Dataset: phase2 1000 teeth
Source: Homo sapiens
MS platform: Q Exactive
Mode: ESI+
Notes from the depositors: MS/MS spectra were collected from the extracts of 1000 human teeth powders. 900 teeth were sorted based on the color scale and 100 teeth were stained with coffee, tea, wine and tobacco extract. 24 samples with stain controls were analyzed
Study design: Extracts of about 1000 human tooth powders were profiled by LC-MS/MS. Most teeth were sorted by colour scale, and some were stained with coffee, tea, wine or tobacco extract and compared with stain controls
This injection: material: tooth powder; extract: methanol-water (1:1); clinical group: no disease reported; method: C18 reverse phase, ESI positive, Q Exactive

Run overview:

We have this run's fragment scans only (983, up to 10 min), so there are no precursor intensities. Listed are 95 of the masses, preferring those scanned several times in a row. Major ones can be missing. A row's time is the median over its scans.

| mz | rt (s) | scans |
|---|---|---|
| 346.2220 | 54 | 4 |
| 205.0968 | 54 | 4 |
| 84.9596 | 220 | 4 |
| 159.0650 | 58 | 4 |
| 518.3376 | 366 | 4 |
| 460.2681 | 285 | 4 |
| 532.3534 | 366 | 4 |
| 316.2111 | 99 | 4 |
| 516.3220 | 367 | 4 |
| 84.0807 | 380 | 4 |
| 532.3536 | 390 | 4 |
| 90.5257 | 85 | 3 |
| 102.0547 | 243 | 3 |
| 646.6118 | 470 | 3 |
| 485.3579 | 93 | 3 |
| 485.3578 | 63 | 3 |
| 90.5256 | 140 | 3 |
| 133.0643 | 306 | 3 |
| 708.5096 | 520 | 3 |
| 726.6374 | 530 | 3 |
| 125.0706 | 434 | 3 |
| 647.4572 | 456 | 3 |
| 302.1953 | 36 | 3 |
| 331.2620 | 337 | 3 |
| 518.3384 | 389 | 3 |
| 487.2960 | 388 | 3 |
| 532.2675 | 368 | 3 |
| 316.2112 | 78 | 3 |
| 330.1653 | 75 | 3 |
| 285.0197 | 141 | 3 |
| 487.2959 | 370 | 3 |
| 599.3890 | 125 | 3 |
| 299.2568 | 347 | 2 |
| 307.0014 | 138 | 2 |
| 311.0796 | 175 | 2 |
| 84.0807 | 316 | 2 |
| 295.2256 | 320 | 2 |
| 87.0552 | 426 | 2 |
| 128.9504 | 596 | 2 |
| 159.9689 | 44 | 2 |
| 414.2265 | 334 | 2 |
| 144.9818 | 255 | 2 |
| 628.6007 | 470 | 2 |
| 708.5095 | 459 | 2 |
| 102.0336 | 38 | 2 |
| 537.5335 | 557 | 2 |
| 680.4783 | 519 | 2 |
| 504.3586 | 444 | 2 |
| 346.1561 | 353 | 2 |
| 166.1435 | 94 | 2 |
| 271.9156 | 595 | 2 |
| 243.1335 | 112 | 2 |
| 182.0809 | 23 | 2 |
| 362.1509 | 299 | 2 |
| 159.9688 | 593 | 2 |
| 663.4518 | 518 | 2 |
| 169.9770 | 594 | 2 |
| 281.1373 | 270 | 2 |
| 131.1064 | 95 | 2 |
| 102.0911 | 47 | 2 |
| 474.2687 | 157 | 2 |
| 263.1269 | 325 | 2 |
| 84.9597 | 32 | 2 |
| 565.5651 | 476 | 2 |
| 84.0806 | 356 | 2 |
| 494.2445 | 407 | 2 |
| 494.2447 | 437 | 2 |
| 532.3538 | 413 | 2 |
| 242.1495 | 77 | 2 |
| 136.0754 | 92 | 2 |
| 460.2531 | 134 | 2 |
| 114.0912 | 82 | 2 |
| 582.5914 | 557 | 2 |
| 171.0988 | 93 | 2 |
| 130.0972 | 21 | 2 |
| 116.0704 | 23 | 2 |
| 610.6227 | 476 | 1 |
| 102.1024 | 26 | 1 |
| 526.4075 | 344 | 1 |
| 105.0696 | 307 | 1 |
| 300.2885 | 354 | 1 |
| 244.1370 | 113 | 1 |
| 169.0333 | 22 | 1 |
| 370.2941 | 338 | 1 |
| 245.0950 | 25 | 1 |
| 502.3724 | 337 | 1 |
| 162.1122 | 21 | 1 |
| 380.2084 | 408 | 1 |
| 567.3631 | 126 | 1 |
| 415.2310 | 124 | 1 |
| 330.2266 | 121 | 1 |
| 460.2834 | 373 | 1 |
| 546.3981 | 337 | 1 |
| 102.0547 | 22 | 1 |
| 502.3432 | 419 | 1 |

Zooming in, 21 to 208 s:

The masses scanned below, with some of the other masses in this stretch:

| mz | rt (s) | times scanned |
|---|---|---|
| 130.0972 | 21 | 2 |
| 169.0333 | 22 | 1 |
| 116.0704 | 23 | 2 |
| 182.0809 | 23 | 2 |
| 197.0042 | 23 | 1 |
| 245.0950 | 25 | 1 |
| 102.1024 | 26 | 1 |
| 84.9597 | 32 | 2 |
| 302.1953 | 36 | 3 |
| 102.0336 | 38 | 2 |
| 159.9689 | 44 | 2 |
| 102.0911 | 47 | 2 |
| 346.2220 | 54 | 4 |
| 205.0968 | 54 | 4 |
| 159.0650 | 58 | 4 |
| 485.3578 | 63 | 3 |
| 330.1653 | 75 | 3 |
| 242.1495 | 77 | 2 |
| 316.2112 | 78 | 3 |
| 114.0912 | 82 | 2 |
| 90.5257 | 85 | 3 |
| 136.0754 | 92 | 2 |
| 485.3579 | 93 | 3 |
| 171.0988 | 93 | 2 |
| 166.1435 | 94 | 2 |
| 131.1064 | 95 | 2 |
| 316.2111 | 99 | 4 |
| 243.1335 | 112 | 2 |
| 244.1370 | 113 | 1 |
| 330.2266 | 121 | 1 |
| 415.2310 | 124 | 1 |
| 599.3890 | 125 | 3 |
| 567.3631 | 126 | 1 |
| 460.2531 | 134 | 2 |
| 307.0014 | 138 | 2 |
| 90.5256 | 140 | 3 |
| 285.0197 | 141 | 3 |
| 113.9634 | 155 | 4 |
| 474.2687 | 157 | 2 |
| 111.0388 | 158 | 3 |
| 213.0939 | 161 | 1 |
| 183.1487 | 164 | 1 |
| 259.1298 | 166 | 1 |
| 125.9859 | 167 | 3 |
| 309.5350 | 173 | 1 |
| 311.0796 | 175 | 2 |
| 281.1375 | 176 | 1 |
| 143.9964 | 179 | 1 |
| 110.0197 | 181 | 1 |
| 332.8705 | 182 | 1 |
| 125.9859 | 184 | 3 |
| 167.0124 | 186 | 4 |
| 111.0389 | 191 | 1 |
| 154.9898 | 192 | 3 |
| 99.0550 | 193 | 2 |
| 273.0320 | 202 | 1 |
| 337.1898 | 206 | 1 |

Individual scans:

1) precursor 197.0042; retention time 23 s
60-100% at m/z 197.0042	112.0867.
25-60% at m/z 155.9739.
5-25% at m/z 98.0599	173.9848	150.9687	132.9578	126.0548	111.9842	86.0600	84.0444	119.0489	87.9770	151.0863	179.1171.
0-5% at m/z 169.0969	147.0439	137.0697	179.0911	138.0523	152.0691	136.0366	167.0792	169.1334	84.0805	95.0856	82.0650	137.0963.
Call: Unassigned.

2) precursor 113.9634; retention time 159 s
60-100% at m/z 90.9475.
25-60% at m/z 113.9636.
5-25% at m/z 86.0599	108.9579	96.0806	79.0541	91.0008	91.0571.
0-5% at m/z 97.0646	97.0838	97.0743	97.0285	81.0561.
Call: Unknown.

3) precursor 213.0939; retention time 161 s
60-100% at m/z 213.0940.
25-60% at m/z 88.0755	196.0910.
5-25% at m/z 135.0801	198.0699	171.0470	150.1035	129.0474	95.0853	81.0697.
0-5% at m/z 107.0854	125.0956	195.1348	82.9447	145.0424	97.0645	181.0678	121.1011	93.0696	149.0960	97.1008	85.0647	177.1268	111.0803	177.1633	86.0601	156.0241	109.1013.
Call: Ion C11H17O2S+, likely [M+H]+ of C11H16O2S; structure open. Estimated probability 0.96.
Peak assignments:
  81.0697 C6H9+
  85.0647 C5H9O+
  93.0696 C7H9+
  95.0853 C7H11+
  97.0645 C6H9O+
  97.1008 C7H13+
  107.0854 C8H11+
  109.1013 C8H13+
  111.0803 C7H11O+
  121.1011 C9H13+
  125.0956 C8H13O+
  135.0801 C9H11O+
  149.0960 C10H13O+
  150.1035 C10H14O+•
  171.0470 C8H11O2S+
  181.0678 C10H13OS+
  196.0910 C11H16OS+•
  198.0699 C10H14O2S+•
  213.0940 C11H17O2S+ (precursor)

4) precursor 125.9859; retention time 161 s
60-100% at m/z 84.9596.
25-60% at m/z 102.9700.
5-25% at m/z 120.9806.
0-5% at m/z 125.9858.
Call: Likely calcium adduct ion: CaC3H4NO2+. Estimated probability 0.65.

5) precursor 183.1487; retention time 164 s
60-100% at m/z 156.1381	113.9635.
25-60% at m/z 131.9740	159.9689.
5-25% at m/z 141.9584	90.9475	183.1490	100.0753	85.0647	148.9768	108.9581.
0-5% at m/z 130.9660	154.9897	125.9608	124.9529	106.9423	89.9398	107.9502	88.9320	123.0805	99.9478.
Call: Composition C10H19N2O+; not identified further. This scan alone may not settle the call. Some main peaks are unassigned, so the spectrum may be mixed.

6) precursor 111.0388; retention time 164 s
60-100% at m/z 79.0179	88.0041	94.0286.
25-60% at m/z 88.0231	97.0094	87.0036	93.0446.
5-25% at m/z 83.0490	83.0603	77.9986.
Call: No annotation.

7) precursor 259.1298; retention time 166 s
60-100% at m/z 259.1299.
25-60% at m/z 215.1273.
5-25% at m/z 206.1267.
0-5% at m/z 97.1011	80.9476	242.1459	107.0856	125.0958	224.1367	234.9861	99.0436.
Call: Best ion formula, uncertain: C14H20NaO3+. Another ion of the same compound would help confirm this.

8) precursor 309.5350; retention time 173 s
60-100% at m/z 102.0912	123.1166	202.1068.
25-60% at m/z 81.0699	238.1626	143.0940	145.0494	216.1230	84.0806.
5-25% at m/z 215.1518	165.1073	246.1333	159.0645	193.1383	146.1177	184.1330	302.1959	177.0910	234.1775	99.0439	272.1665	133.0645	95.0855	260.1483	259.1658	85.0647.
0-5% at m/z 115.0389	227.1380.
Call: By mass alone: 102.0912 C5H12NO+, 99.0439 C5H7O2+, 95.0855 C7H11+, 85.0647 C5H9O+, 84.0806 C5H10N+, 81.0699 C6H9+. Commonly read as 84.0806 (lysine or pipecolate immonium), though other structures fit.

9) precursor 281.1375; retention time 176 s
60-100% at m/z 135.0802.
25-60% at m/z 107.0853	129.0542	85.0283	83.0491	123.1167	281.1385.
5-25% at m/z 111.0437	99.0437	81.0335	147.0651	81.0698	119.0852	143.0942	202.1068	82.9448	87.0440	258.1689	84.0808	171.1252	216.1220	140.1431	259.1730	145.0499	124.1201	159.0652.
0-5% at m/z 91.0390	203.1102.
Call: Losses from the precursor: C6H10O4 to 135.0802, C6H10O5 to 119.0852. By mass alone: 159.0652 C7H11O4+, 147.0651 C6H11O4+, 135.0802 C9H11O+, 129.0542 C6H9O3+, 123.1167 C9H15+, 119.0852 C9H11+, 111.0437 C6H7O2+, 107.0853 C8H11+, 99.0437 C5H7O2+, 87.0440 C4H7O2+, 85.0283 C4H5O2+, 84.0808 C5H10N+, 83.0491 C5H7O+, 81.0698 C6H9+, 81.0335 C5H5O+.

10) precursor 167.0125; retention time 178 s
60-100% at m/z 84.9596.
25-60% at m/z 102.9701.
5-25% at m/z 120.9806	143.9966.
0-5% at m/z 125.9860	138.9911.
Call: Likely inorganic or metal-containing ion. Estimated probability 0.80.

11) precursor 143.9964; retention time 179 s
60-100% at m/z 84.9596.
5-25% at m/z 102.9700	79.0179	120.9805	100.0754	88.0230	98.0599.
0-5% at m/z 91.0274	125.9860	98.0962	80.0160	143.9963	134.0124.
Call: Likely calcium adduct ion: CaC3H6NO3+. Estimated probability 0.58.

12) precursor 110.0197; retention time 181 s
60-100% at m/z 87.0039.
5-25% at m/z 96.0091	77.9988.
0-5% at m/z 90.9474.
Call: Likely inorganic or metal-containing ion. Estimated probability 0.92.

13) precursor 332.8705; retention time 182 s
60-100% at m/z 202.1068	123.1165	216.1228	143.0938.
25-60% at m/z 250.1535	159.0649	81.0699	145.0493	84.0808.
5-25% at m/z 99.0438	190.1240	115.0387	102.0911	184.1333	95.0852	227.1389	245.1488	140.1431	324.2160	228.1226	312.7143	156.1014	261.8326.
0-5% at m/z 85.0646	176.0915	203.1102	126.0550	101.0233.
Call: By mass alone: 123.1165 C9H15+, 115.0387 C5H7O3+, 102.0911 C5H12NO+, 99.0438 C5H7O2+, 95.0852 C7H11+, 84.0808 C5H10N+, 81.0699 C6H9+. Commonly read as 84.0808 (lysine or pipecolate immonium), though other structures fit.

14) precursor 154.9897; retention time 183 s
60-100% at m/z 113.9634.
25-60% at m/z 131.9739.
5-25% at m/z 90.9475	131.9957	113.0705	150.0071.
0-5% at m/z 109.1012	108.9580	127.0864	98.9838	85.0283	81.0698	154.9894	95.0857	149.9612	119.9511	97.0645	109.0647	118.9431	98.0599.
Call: Likely inorganic or metal-containing ion. Estimated probability 0.80.

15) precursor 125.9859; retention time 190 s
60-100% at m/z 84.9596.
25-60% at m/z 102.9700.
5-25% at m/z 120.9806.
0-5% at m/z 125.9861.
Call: Likely calcium adduct ion: CaC3H4NO2+. Estimated probability 0.65.

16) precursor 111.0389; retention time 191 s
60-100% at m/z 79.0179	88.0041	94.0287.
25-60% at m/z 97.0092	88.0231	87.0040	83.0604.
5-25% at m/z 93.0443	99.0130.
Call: No annotation.

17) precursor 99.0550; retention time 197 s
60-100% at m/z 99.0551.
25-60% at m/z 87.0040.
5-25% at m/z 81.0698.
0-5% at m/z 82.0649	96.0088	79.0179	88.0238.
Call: Ion C4H7N2O+, likely [M+H]+ of C4H6N2O; structure open.

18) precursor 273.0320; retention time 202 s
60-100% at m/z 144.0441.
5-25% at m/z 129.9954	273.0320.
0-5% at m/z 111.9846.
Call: Likely Indolokine A5, O=C(O)c1csc(C(=O)c2c[nH]c3ccccc23)n1 (C13H8N2O3S, [M+H]+). Estimated probability 0.73. Likely class: Indoles and derivatives.
Structure candidates for C13H8N2O3S [M+H]+, most likely first:
  0.73 Indolokine A5, O=C(O)c1csc(C(=O)c2c[nH]c3ccccc23)n1
  0.03 1H-indole-3-carbonyl 1,3-thiazole-4-carboxylate, O=C(OC(=O)c1c[nH]c2ccccc12)c1cscn1
  0.24 other
Peak assignments:
  129.9954 C4H4NO2S+ from *c1nc(C(=O)O)cs1
  144.0441 C9H6NO+ from *C(=O)c1c[nH]c2ccccc12
  273.0320 C13H9N2O3S+ (precursor)

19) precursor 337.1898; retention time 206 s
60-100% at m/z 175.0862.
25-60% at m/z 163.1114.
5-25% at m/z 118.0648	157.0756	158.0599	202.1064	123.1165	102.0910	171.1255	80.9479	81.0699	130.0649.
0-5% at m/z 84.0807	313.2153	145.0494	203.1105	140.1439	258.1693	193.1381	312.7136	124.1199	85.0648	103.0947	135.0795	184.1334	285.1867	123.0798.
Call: Best ion formula, uncertain: C21H25N2O2+. Estimated probability 0.77.
Peak assignments:
  81.0699 C6H9+
  84.0807 C5H10N+
  102.0910 C5H12NO+
  118.0648 C8H8N+
  123.1165 C9H15+
  130.0649 C9H8N+
  157.0756 C10H9N2+
  158.0599 C10H8NO+
  163.1114 C11H15O+
  175.0862 C10H11N2O+

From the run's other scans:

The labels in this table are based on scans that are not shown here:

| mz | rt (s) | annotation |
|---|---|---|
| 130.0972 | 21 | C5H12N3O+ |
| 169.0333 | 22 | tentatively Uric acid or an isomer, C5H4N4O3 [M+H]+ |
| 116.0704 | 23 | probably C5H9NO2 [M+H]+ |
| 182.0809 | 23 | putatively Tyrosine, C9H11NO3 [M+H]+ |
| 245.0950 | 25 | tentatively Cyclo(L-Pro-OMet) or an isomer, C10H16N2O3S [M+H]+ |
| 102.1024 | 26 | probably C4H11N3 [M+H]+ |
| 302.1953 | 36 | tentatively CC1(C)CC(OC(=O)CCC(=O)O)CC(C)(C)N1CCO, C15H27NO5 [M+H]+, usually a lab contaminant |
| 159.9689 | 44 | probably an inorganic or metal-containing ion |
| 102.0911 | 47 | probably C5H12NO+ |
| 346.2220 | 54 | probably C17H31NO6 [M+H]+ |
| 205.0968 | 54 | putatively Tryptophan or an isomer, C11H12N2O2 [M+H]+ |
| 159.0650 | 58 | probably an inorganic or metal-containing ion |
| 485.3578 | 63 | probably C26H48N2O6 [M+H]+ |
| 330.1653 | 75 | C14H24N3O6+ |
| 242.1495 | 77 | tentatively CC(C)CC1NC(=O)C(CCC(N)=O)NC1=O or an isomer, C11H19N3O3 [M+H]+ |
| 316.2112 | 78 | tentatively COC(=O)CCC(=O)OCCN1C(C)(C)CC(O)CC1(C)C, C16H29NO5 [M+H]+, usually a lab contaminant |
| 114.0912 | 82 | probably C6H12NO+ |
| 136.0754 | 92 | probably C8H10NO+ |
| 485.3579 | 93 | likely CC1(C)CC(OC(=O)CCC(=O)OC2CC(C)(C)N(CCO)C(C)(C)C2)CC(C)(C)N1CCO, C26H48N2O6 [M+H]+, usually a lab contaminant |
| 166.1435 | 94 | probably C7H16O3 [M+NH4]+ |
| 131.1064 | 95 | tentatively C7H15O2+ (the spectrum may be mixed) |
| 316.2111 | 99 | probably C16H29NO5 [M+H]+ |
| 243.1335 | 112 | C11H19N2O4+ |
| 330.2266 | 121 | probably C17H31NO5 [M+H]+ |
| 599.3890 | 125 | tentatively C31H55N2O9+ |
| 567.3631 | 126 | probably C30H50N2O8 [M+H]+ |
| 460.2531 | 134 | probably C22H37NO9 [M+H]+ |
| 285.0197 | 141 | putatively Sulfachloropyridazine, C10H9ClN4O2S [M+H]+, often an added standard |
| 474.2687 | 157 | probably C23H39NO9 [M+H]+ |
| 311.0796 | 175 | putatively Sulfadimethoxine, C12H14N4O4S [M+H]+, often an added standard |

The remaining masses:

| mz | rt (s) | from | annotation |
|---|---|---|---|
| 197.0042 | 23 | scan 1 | unassigned |
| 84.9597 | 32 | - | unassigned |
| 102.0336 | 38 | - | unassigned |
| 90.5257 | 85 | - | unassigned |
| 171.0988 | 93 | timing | probably [M+Na]+ of the molecule that gives 166.1435 (C7H16O3) |
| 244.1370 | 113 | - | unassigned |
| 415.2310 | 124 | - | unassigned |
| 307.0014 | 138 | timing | probably [M+Na]+ of the molecule that gives 285.0197 (putatively Sulfachloropyridazine), often an added standard |
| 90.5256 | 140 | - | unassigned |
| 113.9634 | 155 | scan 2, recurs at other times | unassigned (perhaps background, or a peak's tail) |
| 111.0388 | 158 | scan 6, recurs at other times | unassigned (perhaps background, or a peak's tail) |
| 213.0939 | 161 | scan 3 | probably C11H16O2S [M+H]+ |
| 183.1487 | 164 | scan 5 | probably C10H19N2O+ (the spectrum may be mixed) |
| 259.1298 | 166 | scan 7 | tentatively C14H20NaO3+ |
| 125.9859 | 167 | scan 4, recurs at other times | probably a calcium adduct ion (perhaps background, or a peak's tail) |
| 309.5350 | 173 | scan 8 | unassigned |
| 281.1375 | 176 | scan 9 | unassigned |
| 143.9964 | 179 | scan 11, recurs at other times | probably a calcium adduct ion (perhaps background, or a peak's tail) |
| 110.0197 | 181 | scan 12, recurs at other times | probably an inorganic or metal-containing ion (perhaps background, or a peak's tail) |
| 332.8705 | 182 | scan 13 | unassigned |
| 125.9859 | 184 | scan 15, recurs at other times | probably a calcium adduct ion (perhaps background, or a peak's tail) |
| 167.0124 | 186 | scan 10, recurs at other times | probably an inorganic or metal-containing ion (perhaps background, or a peak's tail) |
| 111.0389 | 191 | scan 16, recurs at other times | unassigned (perhaps background, or a peak's tail) |
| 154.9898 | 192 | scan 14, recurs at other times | probably an inorganic or metal-containing ion (perhaps background, or a peak's tail) |
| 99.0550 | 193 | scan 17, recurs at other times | probably C4H6N2O [M+H]+ (perhaps background, or a peak's tail) |
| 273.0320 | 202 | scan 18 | likely Indolokine A5, C13H8N2O3S [M+H]+ |
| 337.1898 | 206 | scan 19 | tentatively C21H25N2O2+ |

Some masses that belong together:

- At 94 s, 2 masses probably come from one molecule, C7H16O3: 166.1435 [M+NH4]+ and 171.0988 [M+Na]+.
- At 141 s, 2 masses probably come from one molecule, putatively Sulfachloropyridazine (C10H9ClN4O2S), often an added standard: 285.0197 [M+H]+ and 307.0014 [M+Na]+.